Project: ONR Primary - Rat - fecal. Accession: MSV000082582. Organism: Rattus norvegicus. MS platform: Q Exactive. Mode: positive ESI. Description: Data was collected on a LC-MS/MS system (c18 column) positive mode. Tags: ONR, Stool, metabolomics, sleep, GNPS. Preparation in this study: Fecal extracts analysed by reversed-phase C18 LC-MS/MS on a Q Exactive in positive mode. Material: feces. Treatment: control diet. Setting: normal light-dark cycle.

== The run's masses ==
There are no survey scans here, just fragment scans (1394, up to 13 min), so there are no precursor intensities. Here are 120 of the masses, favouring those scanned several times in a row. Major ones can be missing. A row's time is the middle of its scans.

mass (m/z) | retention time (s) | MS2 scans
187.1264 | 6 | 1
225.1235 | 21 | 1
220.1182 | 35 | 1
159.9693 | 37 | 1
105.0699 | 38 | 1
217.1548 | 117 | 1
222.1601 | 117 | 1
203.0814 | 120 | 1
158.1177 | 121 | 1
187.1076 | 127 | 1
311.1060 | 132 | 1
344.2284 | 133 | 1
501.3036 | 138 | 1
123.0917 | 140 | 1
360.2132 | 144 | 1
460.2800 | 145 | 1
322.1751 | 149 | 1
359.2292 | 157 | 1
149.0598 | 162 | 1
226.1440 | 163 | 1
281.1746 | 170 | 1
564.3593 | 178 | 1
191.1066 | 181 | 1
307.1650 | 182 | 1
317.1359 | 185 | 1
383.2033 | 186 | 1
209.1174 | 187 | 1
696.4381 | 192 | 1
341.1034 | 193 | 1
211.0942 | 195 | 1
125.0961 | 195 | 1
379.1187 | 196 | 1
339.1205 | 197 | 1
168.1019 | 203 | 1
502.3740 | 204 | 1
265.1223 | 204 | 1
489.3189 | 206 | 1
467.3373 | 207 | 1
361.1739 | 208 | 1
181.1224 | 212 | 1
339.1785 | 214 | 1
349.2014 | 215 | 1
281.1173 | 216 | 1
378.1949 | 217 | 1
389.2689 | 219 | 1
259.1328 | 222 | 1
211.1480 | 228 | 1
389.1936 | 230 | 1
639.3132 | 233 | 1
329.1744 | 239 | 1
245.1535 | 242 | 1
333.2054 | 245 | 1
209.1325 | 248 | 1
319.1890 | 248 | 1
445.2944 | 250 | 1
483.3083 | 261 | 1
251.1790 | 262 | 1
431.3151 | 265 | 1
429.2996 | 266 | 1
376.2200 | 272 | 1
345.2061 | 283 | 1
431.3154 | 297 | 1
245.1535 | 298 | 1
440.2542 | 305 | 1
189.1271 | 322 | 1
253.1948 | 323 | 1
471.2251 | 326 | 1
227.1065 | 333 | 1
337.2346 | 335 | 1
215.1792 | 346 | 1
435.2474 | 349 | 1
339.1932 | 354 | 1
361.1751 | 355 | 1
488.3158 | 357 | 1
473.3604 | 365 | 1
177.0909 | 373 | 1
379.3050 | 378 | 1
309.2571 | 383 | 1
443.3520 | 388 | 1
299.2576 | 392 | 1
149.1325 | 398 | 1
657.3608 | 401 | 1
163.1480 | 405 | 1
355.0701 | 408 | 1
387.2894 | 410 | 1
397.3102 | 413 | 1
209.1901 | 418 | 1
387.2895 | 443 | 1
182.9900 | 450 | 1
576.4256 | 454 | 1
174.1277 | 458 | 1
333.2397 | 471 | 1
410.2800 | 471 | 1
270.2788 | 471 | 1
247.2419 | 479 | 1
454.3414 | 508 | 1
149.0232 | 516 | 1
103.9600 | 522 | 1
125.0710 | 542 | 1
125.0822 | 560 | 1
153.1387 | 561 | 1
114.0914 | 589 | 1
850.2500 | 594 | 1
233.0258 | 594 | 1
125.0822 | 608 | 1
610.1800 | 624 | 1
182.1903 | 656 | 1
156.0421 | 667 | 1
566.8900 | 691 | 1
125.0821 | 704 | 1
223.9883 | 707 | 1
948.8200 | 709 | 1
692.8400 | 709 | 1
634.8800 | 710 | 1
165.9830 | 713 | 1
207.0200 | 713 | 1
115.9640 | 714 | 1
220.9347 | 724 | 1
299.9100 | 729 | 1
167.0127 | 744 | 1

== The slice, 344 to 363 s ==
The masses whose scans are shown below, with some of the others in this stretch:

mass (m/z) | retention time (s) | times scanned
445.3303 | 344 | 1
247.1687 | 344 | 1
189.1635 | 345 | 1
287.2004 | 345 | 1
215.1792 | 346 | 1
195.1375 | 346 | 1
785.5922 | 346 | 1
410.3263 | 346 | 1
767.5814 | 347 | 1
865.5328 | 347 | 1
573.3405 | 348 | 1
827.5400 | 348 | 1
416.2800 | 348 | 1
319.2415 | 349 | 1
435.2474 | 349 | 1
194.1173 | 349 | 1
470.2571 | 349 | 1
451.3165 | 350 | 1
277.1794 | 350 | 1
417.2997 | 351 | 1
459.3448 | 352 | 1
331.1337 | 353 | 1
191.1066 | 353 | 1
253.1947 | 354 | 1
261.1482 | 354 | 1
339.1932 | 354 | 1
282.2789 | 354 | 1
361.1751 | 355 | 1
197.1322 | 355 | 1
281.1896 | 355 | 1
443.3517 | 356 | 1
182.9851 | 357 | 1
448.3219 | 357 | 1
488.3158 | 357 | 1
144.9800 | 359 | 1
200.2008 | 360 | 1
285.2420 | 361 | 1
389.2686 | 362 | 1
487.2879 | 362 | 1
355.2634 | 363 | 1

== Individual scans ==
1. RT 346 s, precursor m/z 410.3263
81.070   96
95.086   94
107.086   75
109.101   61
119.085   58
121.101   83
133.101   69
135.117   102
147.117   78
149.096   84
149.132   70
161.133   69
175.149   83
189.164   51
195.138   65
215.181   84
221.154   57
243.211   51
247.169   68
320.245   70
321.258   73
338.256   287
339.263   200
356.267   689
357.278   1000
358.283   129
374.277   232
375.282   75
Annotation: [M+NH4]+ of C24H40O4; probably Deoxycholic acid, CC(CCC(=O)O)C1CCC2C3CCC4CC(O)CCC4(C)C3CC(O)C12C or a near isomer. Some main peaks are unassigned, so the spectrum may be mixed.

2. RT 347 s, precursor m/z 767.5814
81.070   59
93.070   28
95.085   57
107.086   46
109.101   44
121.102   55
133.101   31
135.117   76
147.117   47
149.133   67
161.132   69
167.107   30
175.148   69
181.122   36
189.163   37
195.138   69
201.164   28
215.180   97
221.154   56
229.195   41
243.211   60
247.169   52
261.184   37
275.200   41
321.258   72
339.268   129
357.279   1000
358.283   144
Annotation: [M+H]+ of C48H78O7; a weak lead is CC(CCC(=O)OC1CCC2(C)C(CCC3C2CC(O)C2(C)C(C(C)CCC(=O)O)CCC32)C1)C1CCC2C3CCC4CC(O)CCC4(C)C3CC(O)C12C or something close to it.
Peak formulas, by exact mass:
- 357.279 C24H37O2+
- 339.268 C24H35O+
- 321.258 C24H33+
- 275.200 C18H27O2+
- 247.169 C16H23O2+
- 243.211 C18H27+
- 229.195 C17H25+
- 221.154 C14H21O2+
- 215.180 C16H23+
- 195.138 C12H19O2+
- 175.148 C13H19+
- 161.132 C12H17+
- 149.133 C11H17+
- 147.117 C11H15+
- 135.117 C10H15+
- 121.102 C9H13+
- 109.101 C8H13+
- 107.086 C8H11+
- 95.085 C7H11+
- 81.070 C6H9+

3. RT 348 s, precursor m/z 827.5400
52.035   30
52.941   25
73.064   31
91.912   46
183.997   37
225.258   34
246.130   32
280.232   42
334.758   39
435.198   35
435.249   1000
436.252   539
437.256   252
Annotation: Ion formula probably C50H76NaO8+. This ion alone may not settle the call.
Peak formulas, by exact mass:
- 435.249 C26H36NaO4+

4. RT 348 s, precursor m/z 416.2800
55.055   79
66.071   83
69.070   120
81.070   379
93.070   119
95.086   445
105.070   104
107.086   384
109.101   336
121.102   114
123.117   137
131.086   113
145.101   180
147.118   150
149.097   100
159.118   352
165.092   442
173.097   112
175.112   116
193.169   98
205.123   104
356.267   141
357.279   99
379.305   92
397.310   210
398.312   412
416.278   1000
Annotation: Ion formula probably C25H38NO4+.
Peak formulas, by exact mass:
- 416.278 precursor
- 357.279 C24H37O2+ (loss of CHNO2)
- 205.123 C13H17O2+
- 175.112 C12H15O+
- 173.097 C12H13O+
- 165.092 C10H13O2+
- 159.118 C12H15+
- 149.097 C10H13O+
- 147.118 C11H15+
- 145.101 C11H13+
- 131.086 C10H11+
- 123.117 C9H15+
- 121.102 C9H13+
- 109.101 C8H13+
- 107.086 C8H11+
- 105.070 C8H9+
- 95.086 C7H11+
- 93.070 C7H9+
- 81.070 C6H9+
- 69.070 C5H9+
- 55.055 C4H7+

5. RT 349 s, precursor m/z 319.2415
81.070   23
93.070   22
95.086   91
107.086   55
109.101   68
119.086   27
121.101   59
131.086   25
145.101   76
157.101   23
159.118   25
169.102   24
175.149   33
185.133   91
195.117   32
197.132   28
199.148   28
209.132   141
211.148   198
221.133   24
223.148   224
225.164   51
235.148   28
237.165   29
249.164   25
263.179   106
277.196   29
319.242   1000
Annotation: Composition C24H31+; not identified further. This scan alone may not settle the call.
Peak formulas, by exact mass:
- 319.242 precursor
- 277.196 C21H25+ (loss of C3H6)
- 263.179 C20H23+ (loss of C4H8)
- 249.164 C19H21+ (loss of C5H10)
- 237.165 C18H21+ (loss of C6H10)
- 235.148 C18H19+ (loss of C6H12)
- 225.164 C17H21+ (loss of C7H10)
- 223.148 C17H19+ (loss of C7H12)
- 221.133 C17H17+ (loss of C7H14)
- 211.148 C16H19+ (loss of C8H12)
- 209.132 C16H17+ (loss of C8H14)
- 199.148 C15H19+ (loss of C9H12)
- 197.132 C15H17+ (loss of C9H14)
- 195.117 C15H15+ (loss of C9H16)
- 185.133 C14H17+ (loss of C10H14)
- 175.149 C13H19+ (loss of C11H12)
- 169.102 C13H13+ (loss of C11H18)
- 159.118 C12H15+ (loss of C12H16)
- 157.101 C12H13+ (loss of C12H18)
- 145.101 C11H13+ (loss of C13H18)
- 131.086 C10H11+ (loss of C14H20)
- 121.101 C9H13+ (loss of C15H18)
- 119.086 C9H11+
- 109.101 C8H13+
- 107.086 C8H11+
- 95.086 C7H11+
- 93.070 C7H9+
- 81.070 C6H9+

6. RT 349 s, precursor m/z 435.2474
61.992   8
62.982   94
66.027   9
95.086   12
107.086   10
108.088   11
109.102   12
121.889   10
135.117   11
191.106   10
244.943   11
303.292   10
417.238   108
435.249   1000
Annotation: Losses from the precursor: H2O to 417.238. Small ions: 135.117 C10H15+, 109.102 C8H13+, 107.086 C8H11+, 95.086 C7H11+. No formula scored well. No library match.

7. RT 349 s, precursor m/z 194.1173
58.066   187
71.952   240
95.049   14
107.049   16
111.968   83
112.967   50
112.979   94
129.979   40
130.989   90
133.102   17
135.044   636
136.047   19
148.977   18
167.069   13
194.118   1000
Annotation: Likely formula C11H16NO2 ([M]+, ion C11H16NO2+).
Structure candidates for C11H16NO2 [M]+, most likely first:
- (4-carboxyphenyl)methyl-trimethylazanium, C[N+](C)(C)Cc1ccc(C(=O)O)cc1 0.48
- (3-carboxyphenyl)methyl-trimethylazanium, C[N+](C)(C)Cc1cccc(C(=O)O)c1 0.03
- not listed 0.49
Peak formulas, by exact mass:
- 194.118 precursor
- 135.044 C8H7O2+ (loss of C3H9N)
- 58.066 C3H8N+ (loss of C8H8O2)

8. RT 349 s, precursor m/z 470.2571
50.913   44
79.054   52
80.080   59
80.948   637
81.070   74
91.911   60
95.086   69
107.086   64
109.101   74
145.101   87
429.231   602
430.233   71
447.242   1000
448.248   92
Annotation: Small ions: 145.101 C11H13+, 109.101 C8H13+, 107.086 C8H11+, 95.086 C7H11+, 81.070 C6H9+, 79.054 C6H7+. No formula scored well. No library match.

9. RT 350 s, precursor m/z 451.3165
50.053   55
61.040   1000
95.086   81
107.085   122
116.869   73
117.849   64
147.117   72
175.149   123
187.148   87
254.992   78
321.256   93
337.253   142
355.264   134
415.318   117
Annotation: Likely formula C25H42N2O5 ([M+H]+, ion C25H43N2O5+).
Structure candidates for C25H42N2O5 [M+H]+, most likely first:
- CC(CCC(=O)O)C1CCC2C3C(O)CC4CC(NC(N)=O)CCC4(C)C3CC(O)C12C (in silico) 0.17
- not listed 0.83
Peak formulas, by exact mass:
- 355.264 C24H35O2+
- 337.253 C24H33O+
- 187.148 C14H19+
- 175.149 C13H19+
- 147.117 C11H15+
- 107.085 C8H11+
- 95.086 C7H11+

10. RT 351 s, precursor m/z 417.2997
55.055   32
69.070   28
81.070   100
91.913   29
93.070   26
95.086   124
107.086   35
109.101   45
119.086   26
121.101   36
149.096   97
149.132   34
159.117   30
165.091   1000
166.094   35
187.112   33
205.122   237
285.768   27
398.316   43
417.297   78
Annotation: Likely formula C26H40O4 ([M+H]+, ion C26H41O4+).
Peak formulas, by exact mass:
- 417.297 precursor
- 205.122 C13H17O2+
- 165.091 C10H13O2+
- 149.096 C10H13O+
- 109.101 C8H13+
- 95.086 C7H11+
- 81.070 C6H9+

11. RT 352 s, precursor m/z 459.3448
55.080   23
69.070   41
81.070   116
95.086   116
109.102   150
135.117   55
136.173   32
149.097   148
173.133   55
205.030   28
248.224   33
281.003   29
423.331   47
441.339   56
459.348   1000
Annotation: Composition C29H47O4+; not identified further. This scan alone may not settle the call.
Structure candidates for C29H46O4 [M+H]+, most likely first:
- CC(C)CCCC(C)C1CCC2C3C(=O)C=C4CC(O)(CC(=O)O)CCC4(C)C3CCC12C 0.12
- not listed 0.88
Peak formulas, by exact mass:
- 459.348 precursor
- 441.339 C29H45O3+ (loss of H2O)
- 173.133 C13H17+
- 149.097 C10H13O+
- 135.117 C10H15+
- 109.102 C8H13+
- 95.086 C7H11+
- 81.070 C6H9+
- 69.070 C5H9+

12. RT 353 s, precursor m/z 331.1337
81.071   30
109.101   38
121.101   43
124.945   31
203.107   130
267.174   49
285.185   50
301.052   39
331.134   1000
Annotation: Small ions: 121.101 C9H13+, 109.101 C8H13+, 81.071 C6H9+. No formula scored well. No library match.

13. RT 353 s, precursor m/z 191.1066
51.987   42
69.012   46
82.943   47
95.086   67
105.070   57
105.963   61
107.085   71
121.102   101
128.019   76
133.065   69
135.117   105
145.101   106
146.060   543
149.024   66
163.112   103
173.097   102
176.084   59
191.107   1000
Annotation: Composition C12H15O2+; not identified further.
Peak formulas, by exact mass:
- 191.107 precursor
- 176.084 C11H12O2+•
- 173.097 C12H13O+ (loss of H2O)
- 163.112 C11H15O+ (loss of CO)
- 145.101 C11H13+ (loss of CH2O2)
- 135.117 C10H15+ (loss of C2O2)
- 133.065 C9H9O+ (loss of C3H6O)
- 121.102 C9H13+ (loss of C3H2O2)
- 107.085 C8H11+ (loss of C4H4O2)
- 105.070 C8H9+ (loss of C4H6O2)
- 95.086 C7H11+ (loss of C5H4O2)

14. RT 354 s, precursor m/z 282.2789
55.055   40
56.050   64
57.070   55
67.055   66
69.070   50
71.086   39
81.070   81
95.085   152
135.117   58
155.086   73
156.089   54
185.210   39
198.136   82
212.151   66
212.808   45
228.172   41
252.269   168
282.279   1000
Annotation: Composition C18H36NO+; not identified further.
Peak formulas, by exact mass:
- 282.279 precursor
- 252.269 C17H34N+ (loss of CH2O)
- 135.117 C10H15+
- 95.085 C7H11+ (loss of C11H25NO)
- 81.070 C6H9+
- 71.086 C5H11+
- 69.070 C5H9+
- 67.055 C5H7+
- 57.070 C4H9+
- 56.050 C3H6N+
- 55.055 C4H7+

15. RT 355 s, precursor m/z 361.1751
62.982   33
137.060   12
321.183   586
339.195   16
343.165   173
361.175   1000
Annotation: Losses from the precursor: H2O to 343.165. Formula candidates: C19H25N2O5+, score 0.78. The first would be C19H24N2O5 as [M+H]+. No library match.

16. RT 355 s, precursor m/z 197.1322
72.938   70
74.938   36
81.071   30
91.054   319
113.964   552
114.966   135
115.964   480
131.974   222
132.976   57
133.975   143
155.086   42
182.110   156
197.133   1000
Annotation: Ion formula probably C15H17+. This scan alone may not settle the call. Some main peaks are unassigned, so the spectrum may be mixed.

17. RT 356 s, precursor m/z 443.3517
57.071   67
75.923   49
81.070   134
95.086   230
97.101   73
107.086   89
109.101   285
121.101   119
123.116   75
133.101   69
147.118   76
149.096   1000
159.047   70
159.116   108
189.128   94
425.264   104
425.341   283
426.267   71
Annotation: Composition C29H47O3+; not identified further. This scan alone may not settle the call.
Peak formulas, by exact mass:
- 425.341 C29H45O2+ (loss of H2O)
- 189.128 C13H17O+
- 159.116 C12H15+
- 149.096 C10H13O+
- 147.118 C11H15+
- 133.101 C10H13+
- 123.116 C9H15+
- 121.101 C9H13+
- 109.101 C8H13+
- 107.086 C8H11+
- 97.101 C7H13+
- 95.086 C7H11+
- 81.070 C6H9+
- 57.071 C4H9+

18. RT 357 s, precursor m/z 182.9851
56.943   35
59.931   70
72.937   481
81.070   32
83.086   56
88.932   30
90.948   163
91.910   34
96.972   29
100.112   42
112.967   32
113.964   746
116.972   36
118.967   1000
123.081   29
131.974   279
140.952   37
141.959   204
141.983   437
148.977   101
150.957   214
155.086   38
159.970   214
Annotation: Likely inorganic or metal-containing ion.

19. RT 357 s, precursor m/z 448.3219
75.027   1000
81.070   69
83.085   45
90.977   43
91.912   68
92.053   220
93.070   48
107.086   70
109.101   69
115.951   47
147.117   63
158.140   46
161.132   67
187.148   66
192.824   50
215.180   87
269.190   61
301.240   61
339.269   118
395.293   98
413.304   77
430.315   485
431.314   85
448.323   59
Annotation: Small ions: 161.132 C12H17+, 147.117 C11H15+, 109.101 C8H13+, 107.086 C8H11+, 81.070 C6H9+. Formula candidates: C27H46NO2S+, score 0.09. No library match.

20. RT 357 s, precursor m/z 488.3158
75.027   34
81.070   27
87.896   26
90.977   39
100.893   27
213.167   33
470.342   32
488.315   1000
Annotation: Composition C27H47NNaO3S+; not identified further. This ion alone may not settle the call.

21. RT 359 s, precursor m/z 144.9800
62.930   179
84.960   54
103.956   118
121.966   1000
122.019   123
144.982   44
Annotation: Likely inorganic or metal-containing ion.

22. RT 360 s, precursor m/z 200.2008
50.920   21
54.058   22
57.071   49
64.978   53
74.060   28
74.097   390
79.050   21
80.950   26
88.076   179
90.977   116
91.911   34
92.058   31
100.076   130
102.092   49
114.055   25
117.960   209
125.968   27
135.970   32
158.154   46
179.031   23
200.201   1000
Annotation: Likely formula C12H25NO ([M+H]+, ion C12H26NO+). This scan alone may not settle the call.
Structure candidates for C12H25NO [M+H]+, most likely first:
- N,N-diethyloctanamide, CCCCCCCC(=O)N(CC)CC 0.30
- N-methyl-N-propyloctanamide, CCCCCCCC(=O)N(C)CCC 0.07
- Dodecanamide, CCCCCCCCCCCC(N)=O 0.03
- not listed 0.60
Peak formulas, by exact mass:
- 200.201 precursor
- 158.154 C9H20NO+ (loss of C3H6)
- 102.092 C5H12NO+ (loss of C7H14)
- 100.076 C5H10NO+ (loss of C7H16)
- 88.076 C4H10NO+ (loss of C8H16)
- 74.097 C4H12N+ (loss of C8H14O)
- 74.060 C3H8NO+ (loss of C9H18)
- 57.071 C4H9+ (loss of C8H17NO)

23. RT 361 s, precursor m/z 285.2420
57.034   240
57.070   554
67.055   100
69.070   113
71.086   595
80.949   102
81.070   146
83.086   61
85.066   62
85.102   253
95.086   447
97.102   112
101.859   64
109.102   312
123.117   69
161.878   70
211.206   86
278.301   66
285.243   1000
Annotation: Likely formula C17H34O4 ([M+H-H2O]+, ion C17H33O3+).
Peak formulas, by exact mass:
- 285.243 precursor
- 211.206 C14H27O+ (loss of C3H6O2)
- 123.117 C9H15+ (loss of C8H18O3)
- 109.102 C8H13+ (loss of C9H20O3)
- 97.102 C7H13+ (loss of C10H20O3)
- 95.086 C7H11+ (loss of C10H22O3)
- 85.102 C6H13+
- 85.066 C5H9O+
- 83.086 C6H11+
- 81.070 C6H9+
- 71.086 C5H11+
- 69.070 C5H9+
- 67.055 C5H7+
- 57.070 C4H9+
- 57.034 C3H5O+

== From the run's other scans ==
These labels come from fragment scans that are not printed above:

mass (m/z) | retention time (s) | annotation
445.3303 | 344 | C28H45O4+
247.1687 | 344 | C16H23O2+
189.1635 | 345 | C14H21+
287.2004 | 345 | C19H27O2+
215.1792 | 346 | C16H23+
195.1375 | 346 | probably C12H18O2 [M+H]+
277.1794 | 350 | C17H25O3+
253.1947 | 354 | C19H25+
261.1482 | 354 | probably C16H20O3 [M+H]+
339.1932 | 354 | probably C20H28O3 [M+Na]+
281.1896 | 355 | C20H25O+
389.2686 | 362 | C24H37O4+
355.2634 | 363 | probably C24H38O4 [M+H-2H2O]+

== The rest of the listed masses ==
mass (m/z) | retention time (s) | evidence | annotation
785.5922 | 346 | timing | probably [2M+H]+ of the molecule that gives 410.3263 (likely Deoxycholic acid or an isomer)
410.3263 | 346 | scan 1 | likely Deoxycholic acid or an isomer, C24H40O4 [M+NH4]+ (the spectrum may be mixed)
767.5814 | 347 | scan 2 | tentatively CC(CCC(=O)OC1CCC2(C)C(CCC3C2CC(O)C2(C)C(C(C)CCC(=O)O)CCC32)C1)C1CCC2C3CCC4CC(O)CCC4(C)C3CC(O)C12C or an isomer, C48H78O7 [M+H]+
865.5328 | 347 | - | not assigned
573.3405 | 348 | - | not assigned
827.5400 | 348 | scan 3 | tentatively C50H76NaO8+
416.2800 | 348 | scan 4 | tentatively C25H38NO4+
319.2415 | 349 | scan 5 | probably C24H31+
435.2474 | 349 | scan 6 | not assigned
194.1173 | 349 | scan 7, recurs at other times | probably C11H16NO2 [M]+ (perhaps background, or a peak's tail)
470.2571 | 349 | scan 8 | not assigned
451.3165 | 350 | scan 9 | probably C25H42N2O5 [M+H]+
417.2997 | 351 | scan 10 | probably C26H40O4 [M+H]+
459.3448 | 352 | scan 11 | probably C29H47O4+
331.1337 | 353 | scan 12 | not assigned
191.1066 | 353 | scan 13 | C12H15O2+
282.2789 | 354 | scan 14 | C18H36NO+
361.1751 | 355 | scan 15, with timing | probably [M+2Na-H]+ of the molecule that gives 339.1932 (C20H28O3)
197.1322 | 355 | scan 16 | tentatively C15H17+ (the spectrum may be mixed)
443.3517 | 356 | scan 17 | probably C29H47O3+
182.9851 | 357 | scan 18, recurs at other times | probably an inorganic or metal-containing ion (perhaps background, or a peak's tail)
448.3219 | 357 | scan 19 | not assigned
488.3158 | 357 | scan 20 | probably C27H47NNaO3S+
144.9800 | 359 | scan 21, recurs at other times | probably an inorganic or metal-containing ion (perhaps background, or a peak's tail)
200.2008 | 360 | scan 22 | probably C12H25NO [M+H]+
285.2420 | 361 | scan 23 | probably C17H34O4 [M+H-H2O]+
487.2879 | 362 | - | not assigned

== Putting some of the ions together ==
- At 346 s, 2 masses probably come from one molecule, likely Deoxycholic acid or an isomer (C24H40O4): 410.3263 [M+NH4]+ and 785.5922 [2M+H]+.
- At 354 s, 2 masses probably come from one molecule, C20H28O3: 339.1932 [M+Na]+ and 361.1751 [M+2Na-H]+.